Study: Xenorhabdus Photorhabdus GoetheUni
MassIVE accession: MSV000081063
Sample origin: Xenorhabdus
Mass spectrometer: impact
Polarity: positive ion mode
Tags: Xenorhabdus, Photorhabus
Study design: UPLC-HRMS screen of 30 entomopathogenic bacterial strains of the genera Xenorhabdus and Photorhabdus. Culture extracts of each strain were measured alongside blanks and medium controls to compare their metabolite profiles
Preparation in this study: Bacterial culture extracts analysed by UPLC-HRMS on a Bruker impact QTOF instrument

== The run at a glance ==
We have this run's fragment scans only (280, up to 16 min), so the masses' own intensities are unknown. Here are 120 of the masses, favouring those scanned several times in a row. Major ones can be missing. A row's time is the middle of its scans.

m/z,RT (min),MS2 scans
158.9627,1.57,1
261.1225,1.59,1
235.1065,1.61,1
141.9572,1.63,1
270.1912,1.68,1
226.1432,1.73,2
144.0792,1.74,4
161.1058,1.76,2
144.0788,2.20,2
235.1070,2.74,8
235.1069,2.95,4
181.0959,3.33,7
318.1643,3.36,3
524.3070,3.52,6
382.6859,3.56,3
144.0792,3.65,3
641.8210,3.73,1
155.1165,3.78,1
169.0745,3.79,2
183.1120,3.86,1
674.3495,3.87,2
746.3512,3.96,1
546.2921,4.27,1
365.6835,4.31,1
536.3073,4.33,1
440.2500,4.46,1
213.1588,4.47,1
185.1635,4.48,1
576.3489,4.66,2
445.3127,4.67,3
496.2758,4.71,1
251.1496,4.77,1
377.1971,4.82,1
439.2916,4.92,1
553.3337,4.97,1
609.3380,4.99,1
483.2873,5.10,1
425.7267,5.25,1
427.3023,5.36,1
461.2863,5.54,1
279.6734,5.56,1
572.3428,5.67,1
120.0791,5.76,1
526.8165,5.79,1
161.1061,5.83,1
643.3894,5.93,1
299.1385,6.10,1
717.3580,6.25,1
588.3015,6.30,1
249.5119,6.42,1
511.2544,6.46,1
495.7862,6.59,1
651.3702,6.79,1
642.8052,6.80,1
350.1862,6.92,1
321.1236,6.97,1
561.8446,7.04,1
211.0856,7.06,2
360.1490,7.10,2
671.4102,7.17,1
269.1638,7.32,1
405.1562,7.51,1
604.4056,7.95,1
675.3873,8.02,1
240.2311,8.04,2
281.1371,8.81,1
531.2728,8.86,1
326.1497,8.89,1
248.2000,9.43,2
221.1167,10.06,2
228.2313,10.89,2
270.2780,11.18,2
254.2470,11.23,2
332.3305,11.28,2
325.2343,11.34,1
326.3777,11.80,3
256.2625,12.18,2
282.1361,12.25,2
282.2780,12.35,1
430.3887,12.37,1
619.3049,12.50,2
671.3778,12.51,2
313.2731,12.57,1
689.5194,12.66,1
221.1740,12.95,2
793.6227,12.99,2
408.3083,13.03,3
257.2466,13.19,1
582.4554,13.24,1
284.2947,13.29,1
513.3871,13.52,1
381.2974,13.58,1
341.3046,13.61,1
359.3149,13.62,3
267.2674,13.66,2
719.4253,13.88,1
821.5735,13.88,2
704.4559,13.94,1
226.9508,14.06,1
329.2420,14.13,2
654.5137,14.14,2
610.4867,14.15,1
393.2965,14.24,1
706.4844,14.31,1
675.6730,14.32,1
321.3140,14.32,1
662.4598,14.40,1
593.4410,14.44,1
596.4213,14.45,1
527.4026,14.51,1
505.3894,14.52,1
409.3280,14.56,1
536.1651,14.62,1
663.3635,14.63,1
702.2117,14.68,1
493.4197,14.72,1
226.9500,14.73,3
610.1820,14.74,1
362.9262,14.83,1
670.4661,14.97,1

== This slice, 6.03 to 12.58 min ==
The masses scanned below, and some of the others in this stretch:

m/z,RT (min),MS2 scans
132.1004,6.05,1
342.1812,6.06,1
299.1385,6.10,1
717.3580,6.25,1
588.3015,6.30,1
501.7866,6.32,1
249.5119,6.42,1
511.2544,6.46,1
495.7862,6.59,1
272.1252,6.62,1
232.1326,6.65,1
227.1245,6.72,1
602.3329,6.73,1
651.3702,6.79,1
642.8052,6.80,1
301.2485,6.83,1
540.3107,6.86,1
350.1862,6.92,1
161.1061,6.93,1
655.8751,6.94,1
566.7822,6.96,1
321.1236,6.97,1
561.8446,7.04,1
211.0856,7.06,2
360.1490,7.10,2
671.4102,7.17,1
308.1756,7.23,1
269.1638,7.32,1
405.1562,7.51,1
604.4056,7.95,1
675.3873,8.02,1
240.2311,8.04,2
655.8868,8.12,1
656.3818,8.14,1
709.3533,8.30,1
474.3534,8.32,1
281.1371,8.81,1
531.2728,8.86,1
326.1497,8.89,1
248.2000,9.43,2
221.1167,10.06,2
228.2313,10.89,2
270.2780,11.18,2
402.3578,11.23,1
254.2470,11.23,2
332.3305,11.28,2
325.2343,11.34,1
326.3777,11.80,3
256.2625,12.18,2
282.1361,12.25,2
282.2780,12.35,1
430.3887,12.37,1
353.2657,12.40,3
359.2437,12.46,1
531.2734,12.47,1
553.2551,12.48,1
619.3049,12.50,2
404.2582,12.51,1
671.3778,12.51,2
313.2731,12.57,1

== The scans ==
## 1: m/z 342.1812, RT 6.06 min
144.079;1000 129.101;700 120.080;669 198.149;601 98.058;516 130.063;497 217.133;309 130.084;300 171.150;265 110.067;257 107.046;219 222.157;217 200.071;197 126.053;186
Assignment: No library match. Formula candidates: C19H24N3O3+, score 0.15.

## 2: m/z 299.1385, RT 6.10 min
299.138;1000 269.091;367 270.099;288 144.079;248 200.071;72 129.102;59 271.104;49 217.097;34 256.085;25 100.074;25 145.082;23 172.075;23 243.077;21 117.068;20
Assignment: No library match. Formula candidates: C17H19N2O3+, score 0.47.

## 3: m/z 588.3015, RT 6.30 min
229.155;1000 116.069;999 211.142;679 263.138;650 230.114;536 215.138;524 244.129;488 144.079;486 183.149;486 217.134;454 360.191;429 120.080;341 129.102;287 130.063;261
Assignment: Tentative composition C24H42N7O10+. This spectrum alone may not be enough to confirm it. (p = 0.54).
Peaks: 116.069 C5H10NO2+; 120.080 C8H10N+; 129.102 C6H13N2O+; 130.063 C9H8N+; 144.079 C10H10N+; 183.149 C10H19N2O+; 211.142 C11H19N2O2+; 215.138 C10H19N2O3+; 217.134 C13H17N2O+

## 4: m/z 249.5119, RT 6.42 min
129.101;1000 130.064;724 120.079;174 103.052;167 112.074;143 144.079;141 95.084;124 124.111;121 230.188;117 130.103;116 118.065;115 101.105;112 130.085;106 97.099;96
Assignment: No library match. No confident formula.

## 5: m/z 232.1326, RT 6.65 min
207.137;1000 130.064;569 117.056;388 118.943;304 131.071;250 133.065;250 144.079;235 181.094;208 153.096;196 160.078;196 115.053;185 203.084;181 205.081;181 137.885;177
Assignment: C14H18NO2+; most likely C14H17NO2 as [M+H]+. No structure assigned. Much of the strong signal is not assigned to this ion.

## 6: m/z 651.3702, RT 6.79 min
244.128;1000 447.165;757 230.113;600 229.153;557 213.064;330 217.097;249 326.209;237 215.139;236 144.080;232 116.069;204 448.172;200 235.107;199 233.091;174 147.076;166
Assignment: C31H51N6O9+; most likely C31H50N6O9 as [M+H]+. No structure assigned. A better scan would help confirm this. (p = 0.85).
Peaks: 116.069 C5H10NO2+; 144.080 C10H10N+; 147.076 C5H11N2O3+; 213.064 C12H9N2O2+; 229.153 C11H21N2O3+; 230.113 C9H16N3O4+; 244.128 C10H18N3O4+; 326.209 C21H28NO2+; 447.165 C23H27O9+; 448.172 C21H26N3O8+

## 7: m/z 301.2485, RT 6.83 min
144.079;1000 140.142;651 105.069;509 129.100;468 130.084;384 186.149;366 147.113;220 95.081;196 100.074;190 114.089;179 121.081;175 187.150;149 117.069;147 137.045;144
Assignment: Tentative composition C16H33N2O3+. A better scan would help confirm this. (p = 0.76).
Peaks: 100.074 C5H10NO+; 105.069 C8H9+; 114.089 C6H12NO+ (C10H21NO2 lost); 117.069 C9H9+; 129.100 C6H13N2O+ (C10H20O2 lost); 130.084 C6H12NO2+ (C10H21NO lost); 140.142 C9H18N+ (C7H15NO3 lost); 144.079 C10H10N+; 147.113 C6H15N2O2+ (C10H18O lost)
Structure candidates for C16H32N2O3 [M+H]+, most likely first: C10:0 N-Acyl Lysine, CCCCCCCCCC(=O)NCCCCC(N)C(=O)O (0.06); Lys-C10:0, CCCCCCCCCC(=O)NC(CCCCN)C(=O)O (0.06); other (0.88)

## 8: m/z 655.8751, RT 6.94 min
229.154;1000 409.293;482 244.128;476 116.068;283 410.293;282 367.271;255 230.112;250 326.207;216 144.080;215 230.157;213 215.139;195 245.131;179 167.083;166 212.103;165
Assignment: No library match. No confident formula. Low-mass fragments fit 116.068 C5H10NO2+.

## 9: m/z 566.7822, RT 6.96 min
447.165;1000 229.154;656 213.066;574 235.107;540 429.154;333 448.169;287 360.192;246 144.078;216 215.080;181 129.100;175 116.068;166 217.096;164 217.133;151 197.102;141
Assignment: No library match. No confident formula. Low-mass fragments fit 116.068 C5H10NO2+.

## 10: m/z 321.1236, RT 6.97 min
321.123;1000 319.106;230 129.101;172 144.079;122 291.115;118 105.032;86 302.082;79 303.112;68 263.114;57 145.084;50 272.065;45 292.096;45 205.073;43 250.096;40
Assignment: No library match. Formula candidates: C19H17N2O3+, score 0.31. Mass differences fit H2O to 303.112.

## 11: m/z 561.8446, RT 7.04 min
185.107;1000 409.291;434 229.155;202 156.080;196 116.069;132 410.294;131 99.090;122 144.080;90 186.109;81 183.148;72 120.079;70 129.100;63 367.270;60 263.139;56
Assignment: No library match. No confident formula. Low-mass fragments fit 116.069 C5H10NO2+, 99.090 C5H11N2+.

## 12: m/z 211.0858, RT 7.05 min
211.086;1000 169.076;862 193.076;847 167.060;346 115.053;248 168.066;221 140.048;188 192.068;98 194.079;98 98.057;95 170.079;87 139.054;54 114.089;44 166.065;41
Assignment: Tentative: 1-acetyl beta carboline (C13H10N2O, [M+H]+), c1ccc2c(c1)[nH]c1c(C(C)=O)nccc12, or a close isomer. Belongs to Alkaloids and derivatives > Harmala alkaloids.
Peaks: 166.065 C12H8N+ (CH3NO lost); 167.060 C11H7N2+ (C2H4O lost); 169.076 C11H9N2+ (C2H2O lost); 193.076 C13H9N2+ (H2O lost); 211.086 C13H11N2O+ (precursor)

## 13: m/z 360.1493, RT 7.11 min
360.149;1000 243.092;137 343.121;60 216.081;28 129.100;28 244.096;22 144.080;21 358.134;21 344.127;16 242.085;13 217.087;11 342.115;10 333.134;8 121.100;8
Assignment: C25H18N3+; most likely C25H17N3 as [M+H]+. No structure assigned. (p = 0.95).
Peaks: 144.080 C10H10N+; 216.081 C16H10N+ (C9H8N2 lost); 243.092 C17H11N2+ (C8H7N lost); 333.134 C24H17N2+ (HCN lost); 343.121 C25H15N2+ (NH3 lost); 360.149 C25H18N3+ (precursor)
Structure candidates for C25H17N3 [M+H]+, most likely first: Turbomycin A, C1=Nc2ccccc2C1=C(c1c[nH]c2ccccc12)c1c[nH]c2ccccc12 (0.25); 2,3-bis(1H-indol-3-yl)quinoline, c1ccc2nc(-c3c[nH]c4ccccc34)c(-c3c[nH]c4ccccc34)cc2c1 (0.05); 2-[bis(1H-indol-2-yl)methylidene]indole, C1=c2ccccc2=NC1=C(c1cc2ccccc2[nH]1)c1cc2ccccc2[nH]1 (0.04); other (0.66)

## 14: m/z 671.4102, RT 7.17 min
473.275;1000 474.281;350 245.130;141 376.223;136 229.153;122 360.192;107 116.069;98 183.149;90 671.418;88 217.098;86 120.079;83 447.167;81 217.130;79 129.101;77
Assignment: [M+H]+ of C35H54N6O7; a weak lead is CC(C)CC(NC(=O)C(Cc1ccccc1)NC(=O)C1CCCN1C(=O)C1CCCN1C(=O)C(NC(=O)C(N)C(C)C)C(C)C)C(=O)O or something close to it. (p = 0.53). Likely class: Polypeptides.
Peaks: 116.069 C5H10NO2+; 120.079 C8H10N+; 129.101 C6H13N2O+; 183.149 C10H19N2O+; 217.098 C17H13+; 217.130 C13H17N2O+; 229.153 C11H21N2O3+; 245.130 C19H17+; 473.275 C25H37N4O5+ (C10H18N2O2 lost)

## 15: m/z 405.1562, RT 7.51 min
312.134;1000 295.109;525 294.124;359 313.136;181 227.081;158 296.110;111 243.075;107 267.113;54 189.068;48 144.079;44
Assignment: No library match. Formula candidates: C19H25N4O4S+, score 0.12.

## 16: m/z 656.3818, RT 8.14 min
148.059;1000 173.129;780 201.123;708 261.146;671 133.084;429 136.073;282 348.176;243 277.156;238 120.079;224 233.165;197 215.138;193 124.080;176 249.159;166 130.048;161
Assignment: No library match. No confident formula.

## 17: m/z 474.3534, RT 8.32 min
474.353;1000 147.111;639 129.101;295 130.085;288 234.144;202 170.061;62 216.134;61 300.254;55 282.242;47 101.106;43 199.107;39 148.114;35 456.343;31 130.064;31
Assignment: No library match. Formula candidates: C24H48N3O6+, score 0.21. Low-mass fragments fit 101.106 C5H13N2+.

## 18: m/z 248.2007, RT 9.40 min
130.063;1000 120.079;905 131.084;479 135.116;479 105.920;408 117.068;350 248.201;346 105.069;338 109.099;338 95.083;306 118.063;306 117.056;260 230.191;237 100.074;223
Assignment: Tentatively 10-phenyldecanamide, NC(=O)CCCCCCCCCc1ccccc1 (C16H25NO, [M+H]+). (p = 0.62). Likely class: Benzene and substituted derivatives.
Peaks: 95.083 C7H11+ (C9H15NO lost); 100.074 C5H10NO+ (C11H16 lost); 105.069 C8H9+ (C8H17NO lost); 109.099 C8H13+ (C8H13NO lost); 117.068 C9H9+ (C7H17NO lost); 118.063 C8H8N+ (C8H18O lost); 120.079 C8H10N+ (C8H16O lost); 130.063 C9H8N+; 131.084 C10H11+ (C6H15NO lost); 135.116 C10H15+ (C6H11NO lost); 230.191 C16H24N+ (H2O lost); 248.201 C16H26NO+ (precursor)
Structure candidates for C16H25NO [M+H]+, most likely first: 10-phenyldecanamide, NC(=O)CCCCCCCCCc1ccccc1 (0.62); other (0.38)

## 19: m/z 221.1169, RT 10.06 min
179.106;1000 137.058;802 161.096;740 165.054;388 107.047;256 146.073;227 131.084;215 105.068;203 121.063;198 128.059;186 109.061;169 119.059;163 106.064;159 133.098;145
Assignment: Composition C13H17O3+; not identified further. (p = 0.99).
Peaks: 105.068 C8H9+ (C5H8O3 lost); 107.047 C7H7O+ (C6H10O2 lost); 121.063 C8H9O+ (C5H8O2 lost); 131.084 C10H11+ (C3H6O3 lost); 133.098 C10H13+ (C3H4O3 lost); 137.058 C8H9O2+ (C5H8O lost); 165.054 C9H9O3+ (C4H8 lost); 179.106 C11H15O2+ (C2H2O lost)

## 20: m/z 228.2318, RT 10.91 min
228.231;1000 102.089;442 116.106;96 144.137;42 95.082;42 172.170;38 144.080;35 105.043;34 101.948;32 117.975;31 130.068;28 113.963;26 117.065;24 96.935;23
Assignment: Tentative composition C14H30NO+. (p = 0.59).
Peaks: 102.089 C5H12NO+ (C9H18 lost); 116.106 C6H14NO+ (C8H16 lost); 144.137 C8H18NO+ (C6H12 lost); 228.231 C14H30NO+ (precursor)
Structure candidates for C14H29NO [M+H]+, most likely first: NN-Dimethyllauramide, CCCCCCCCCCCC(=O)N(C)C (0.14); Tetradecanamide, CCCCCCCCCCCCCC(N)=O (0.10); N-butyldecanamide, CCCCCCCCCC(=O)NCCCC (0.03); other (0.73)

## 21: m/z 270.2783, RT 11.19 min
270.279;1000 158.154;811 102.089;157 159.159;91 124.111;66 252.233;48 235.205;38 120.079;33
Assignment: C17H36NO+; most likely C17H35NO as [M+H]+. No structure assigned. (p = 0.93).
Peaks: 102.089 C5H12NO+ (C12H24 lost); 124.111 C8H14N+; 158.154 C9H20NO+ (C8H16 lost); 270.279 C17H36NO+ (precursor)
Structure candidates for C17H35NO [M+H]+, most likely first: N-octylnonanamide, CCCCCCCCNC(=O)CCCCCCCC (0.14); N-(2-ethylhexyl)-3,5,5-trimethylhexanamide, CCCCC(CC)CNC(=O)CC(C)CC(C)(C)C (0.09); 7-methyl-N-octyloctanamide, CCCCCCCCNC(=O)CCCCCC(C)C (0.06); other (0.71)

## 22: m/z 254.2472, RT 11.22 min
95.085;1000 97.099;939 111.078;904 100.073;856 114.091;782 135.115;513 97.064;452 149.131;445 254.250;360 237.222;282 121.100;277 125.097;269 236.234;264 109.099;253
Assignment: Composition C16H32NO+; not identified further. (p = 1.00).
Peaks: 95.085 C7H11+ (C9H21NO lost); 97.064 C6H9O+ (C10H23N lost); 97.099 C7H13+ (C9H19NO lost); 100.073 C5H10NO+ (C11H22 lost); 109.099 C8H13+ (C8H19NO lost); 111.078 C7H11O+ (C9H21N lost); 114.091 C6H12NO+ (C10H20 lost); 121.100 C9H13+; 135.115 C10H15+; 236.234 C16H30N+ (H2O lost); 237.222 C16H29O+ (NH3 lost)

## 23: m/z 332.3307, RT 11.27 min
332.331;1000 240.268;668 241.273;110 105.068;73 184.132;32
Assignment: [M]+ of C23H42N; a weak lead is Benzyl-dimethyl-tetradecylammonium, CCCCCCCCCCCCCC[N+](C)(C)Cc1ccccc1 or something close to it. (p = 0.58). Likely class: Benzene and substituted derivatives.
Peaks: 105.068 C8H9+; 240.268 C16H34N+ (C7H8 lost); 332.331 C23H42N+ (precursor)

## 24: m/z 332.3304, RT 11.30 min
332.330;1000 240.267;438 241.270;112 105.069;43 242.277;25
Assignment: [M]+ of C23H42N; a weak lead is Benzyl-dimethyl-tetradecylammonium, CCCCCCCCCCCCCC[N+](C)(C)Cc1ccccc1 or something close to it. (p = 0.52). Likely class: Benzene and substituted derivatives. A better scan would help confirm this.
Peaks: 105.069 C8H9+; 240.267 C16H34N+ (C7H8 lost); 332.330 C23H42N+ (precursor)

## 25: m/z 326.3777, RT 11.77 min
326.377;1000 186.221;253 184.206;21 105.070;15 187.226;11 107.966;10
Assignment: Didecyl-dimethylammonium, CCCCCCCCCC[N+](C)(C)CCCCCCCCCC or a close isomer (C22H48N, [M]+). (p = 0.95). Likely class: Organonitrogen compounds.
Peaks: 184.206 C12H26N+ (C10H22 lost); 186.221 C12H28N+ (C10H20 lost); 326.377 C22H48N+ (precursor)

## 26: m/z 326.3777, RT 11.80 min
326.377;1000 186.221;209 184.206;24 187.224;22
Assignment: Didecyl-dimethylammonium, CCCCCCCCCC[N+](C)(C)CCCCCCCCCC or a close isomer (C22H48N, [M]+). (p = 0.96). Likely class: Organonitrogen compounds.
Peaks: 184.206 C12H26N+ (C10H22 lost); 186.221 C12H28N+ (C10H20 lost); 326.377 C22H48N+ (precursor)

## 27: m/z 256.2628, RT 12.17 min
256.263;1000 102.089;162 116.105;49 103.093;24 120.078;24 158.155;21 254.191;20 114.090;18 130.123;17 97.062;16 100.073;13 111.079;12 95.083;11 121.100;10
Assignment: C16H34NO+; most likely C16H33NO as [M+H]+. No structure assigned. (p = 0.98). Likely class: Fatty Acyls.
Peaks: 95.083 C7H11+; 97.062 C6H9O+; 100.073 C5H10NO+ (C11H24 lost); 102.089 C5H12NO+ (C11H22 lost); 111.079 C7H11O+; 114.090 C6H12NO+ (C10H22 lost); 116.105 C6H14NO+ (C10H20 lost); 121.100 C9H13+; 130.123 C7H16NO+ (C9H18 lost); 256.263 C16H34NO+ (precursor)
Structure candidates for C16H33NO [M+H]+, most likely first: Palmitamide, CCCCCCCCCCCCCCCC(N)=O (0.10); N,N-dimethyltetradecanamide, CCCCCCCCCCCCCC(=O)N(C)C (0.05); N-methylpentadecanamide, CCCCCCCCCCCCCCC(=O)NC (0.04); other (0.81)

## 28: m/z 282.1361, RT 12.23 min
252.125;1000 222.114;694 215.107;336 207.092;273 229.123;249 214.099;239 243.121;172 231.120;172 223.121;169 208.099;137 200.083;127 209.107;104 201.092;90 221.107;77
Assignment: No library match. Formula candidates: C11H24NO5S+, score 0.14. Mass differences fit CH2O to 252.125, C2H4O2 to 222.114.

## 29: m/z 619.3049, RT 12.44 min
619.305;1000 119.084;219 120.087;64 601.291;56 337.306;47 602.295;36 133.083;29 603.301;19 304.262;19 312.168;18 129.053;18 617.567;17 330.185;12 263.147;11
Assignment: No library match. Formula candidates: C28H47N2O13+, score 0.19. Mass differences fit H2O to 601.291.

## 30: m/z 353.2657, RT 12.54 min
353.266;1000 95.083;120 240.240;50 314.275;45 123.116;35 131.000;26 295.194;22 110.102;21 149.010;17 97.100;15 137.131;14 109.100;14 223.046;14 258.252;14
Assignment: Tentative composition C19H38NaO4+. Another ion of the same compound would help confirm this. (p = 0.87).
Peaks: 97.100 C7H13+; 109.100 C8H13+; 123.116 C9H15+; 137.131 C10H17+; 353.266 C19H38NaO4+ (precursor)

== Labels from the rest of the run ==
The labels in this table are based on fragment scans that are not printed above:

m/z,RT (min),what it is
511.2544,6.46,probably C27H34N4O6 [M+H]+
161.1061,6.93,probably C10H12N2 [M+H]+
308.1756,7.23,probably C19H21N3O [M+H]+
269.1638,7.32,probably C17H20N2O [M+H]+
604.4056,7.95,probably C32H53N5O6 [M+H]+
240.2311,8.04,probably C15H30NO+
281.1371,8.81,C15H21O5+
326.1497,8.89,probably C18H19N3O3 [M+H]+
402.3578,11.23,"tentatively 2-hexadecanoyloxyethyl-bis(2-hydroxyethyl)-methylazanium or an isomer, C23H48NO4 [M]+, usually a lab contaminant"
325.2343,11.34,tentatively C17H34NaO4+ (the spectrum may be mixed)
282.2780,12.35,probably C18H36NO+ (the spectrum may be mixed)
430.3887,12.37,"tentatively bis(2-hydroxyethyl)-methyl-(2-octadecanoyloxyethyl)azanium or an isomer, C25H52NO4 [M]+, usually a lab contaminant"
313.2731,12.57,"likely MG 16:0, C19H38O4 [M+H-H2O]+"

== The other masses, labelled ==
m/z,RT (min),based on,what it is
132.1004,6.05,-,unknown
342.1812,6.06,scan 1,unknown
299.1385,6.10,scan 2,unknown
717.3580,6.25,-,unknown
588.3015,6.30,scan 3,tentatively C24H42N7O10+
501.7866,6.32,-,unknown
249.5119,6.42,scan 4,unknown
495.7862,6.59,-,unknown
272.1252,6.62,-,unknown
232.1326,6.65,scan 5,probably C14H17NO2 [M+H]+ (the spectrum may be mixed)
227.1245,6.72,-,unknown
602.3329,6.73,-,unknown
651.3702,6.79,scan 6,probably C31H50N6O9 [M+H]+
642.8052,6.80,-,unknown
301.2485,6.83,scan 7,tentatively C16H33N2O3+
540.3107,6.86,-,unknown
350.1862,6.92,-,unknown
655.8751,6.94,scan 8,unknown
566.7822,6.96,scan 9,unknown
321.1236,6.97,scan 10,unknown
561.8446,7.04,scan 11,unknown
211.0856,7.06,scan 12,"tentatively 1-acetyl beta carboline or an isomer, C13H10N2O [M+H]+"
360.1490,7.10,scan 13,probably C25H17N3 [M+H]+
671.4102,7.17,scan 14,"tentatively CC(C)CC(NC(=O)C(Cc1ccccc1)NC(=O)C1CCCN1C(=O)C1CCCN1C(=O)C(NC(=O)C(N)C(C)C)C(C)C)C(=O)O or an isomer, C35H54N6O7 [M+H]+"
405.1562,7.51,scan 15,unknown
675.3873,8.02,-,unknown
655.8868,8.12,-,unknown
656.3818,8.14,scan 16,unknown
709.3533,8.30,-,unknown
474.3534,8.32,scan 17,unknown
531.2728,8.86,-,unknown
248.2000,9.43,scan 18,"tentatively 10-phenyldecanamide, C16H25NO [M+H]+"
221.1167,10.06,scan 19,C13H17O3+
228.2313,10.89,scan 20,tentatively C14H30NO+
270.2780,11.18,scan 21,probably C17H35NO [M+H]+
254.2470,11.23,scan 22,C16H32NO+
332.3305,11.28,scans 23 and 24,"tentatively Benzyl-dimethyl-tetradecylammonium or an isomer, C23H42N [M]+, usually a lab contaminant"
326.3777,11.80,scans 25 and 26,"Didecyl-dimethylammonium or an isomer, C22H48N [M]+, usually a lab contaminant"
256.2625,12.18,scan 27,probably C16H33NO [M+H]+
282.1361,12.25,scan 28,unknown
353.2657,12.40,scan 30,tentatively C19H38NaO4+
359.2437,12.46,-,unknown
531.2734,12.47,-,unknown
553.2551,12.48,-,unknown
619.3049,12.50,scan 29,unknown
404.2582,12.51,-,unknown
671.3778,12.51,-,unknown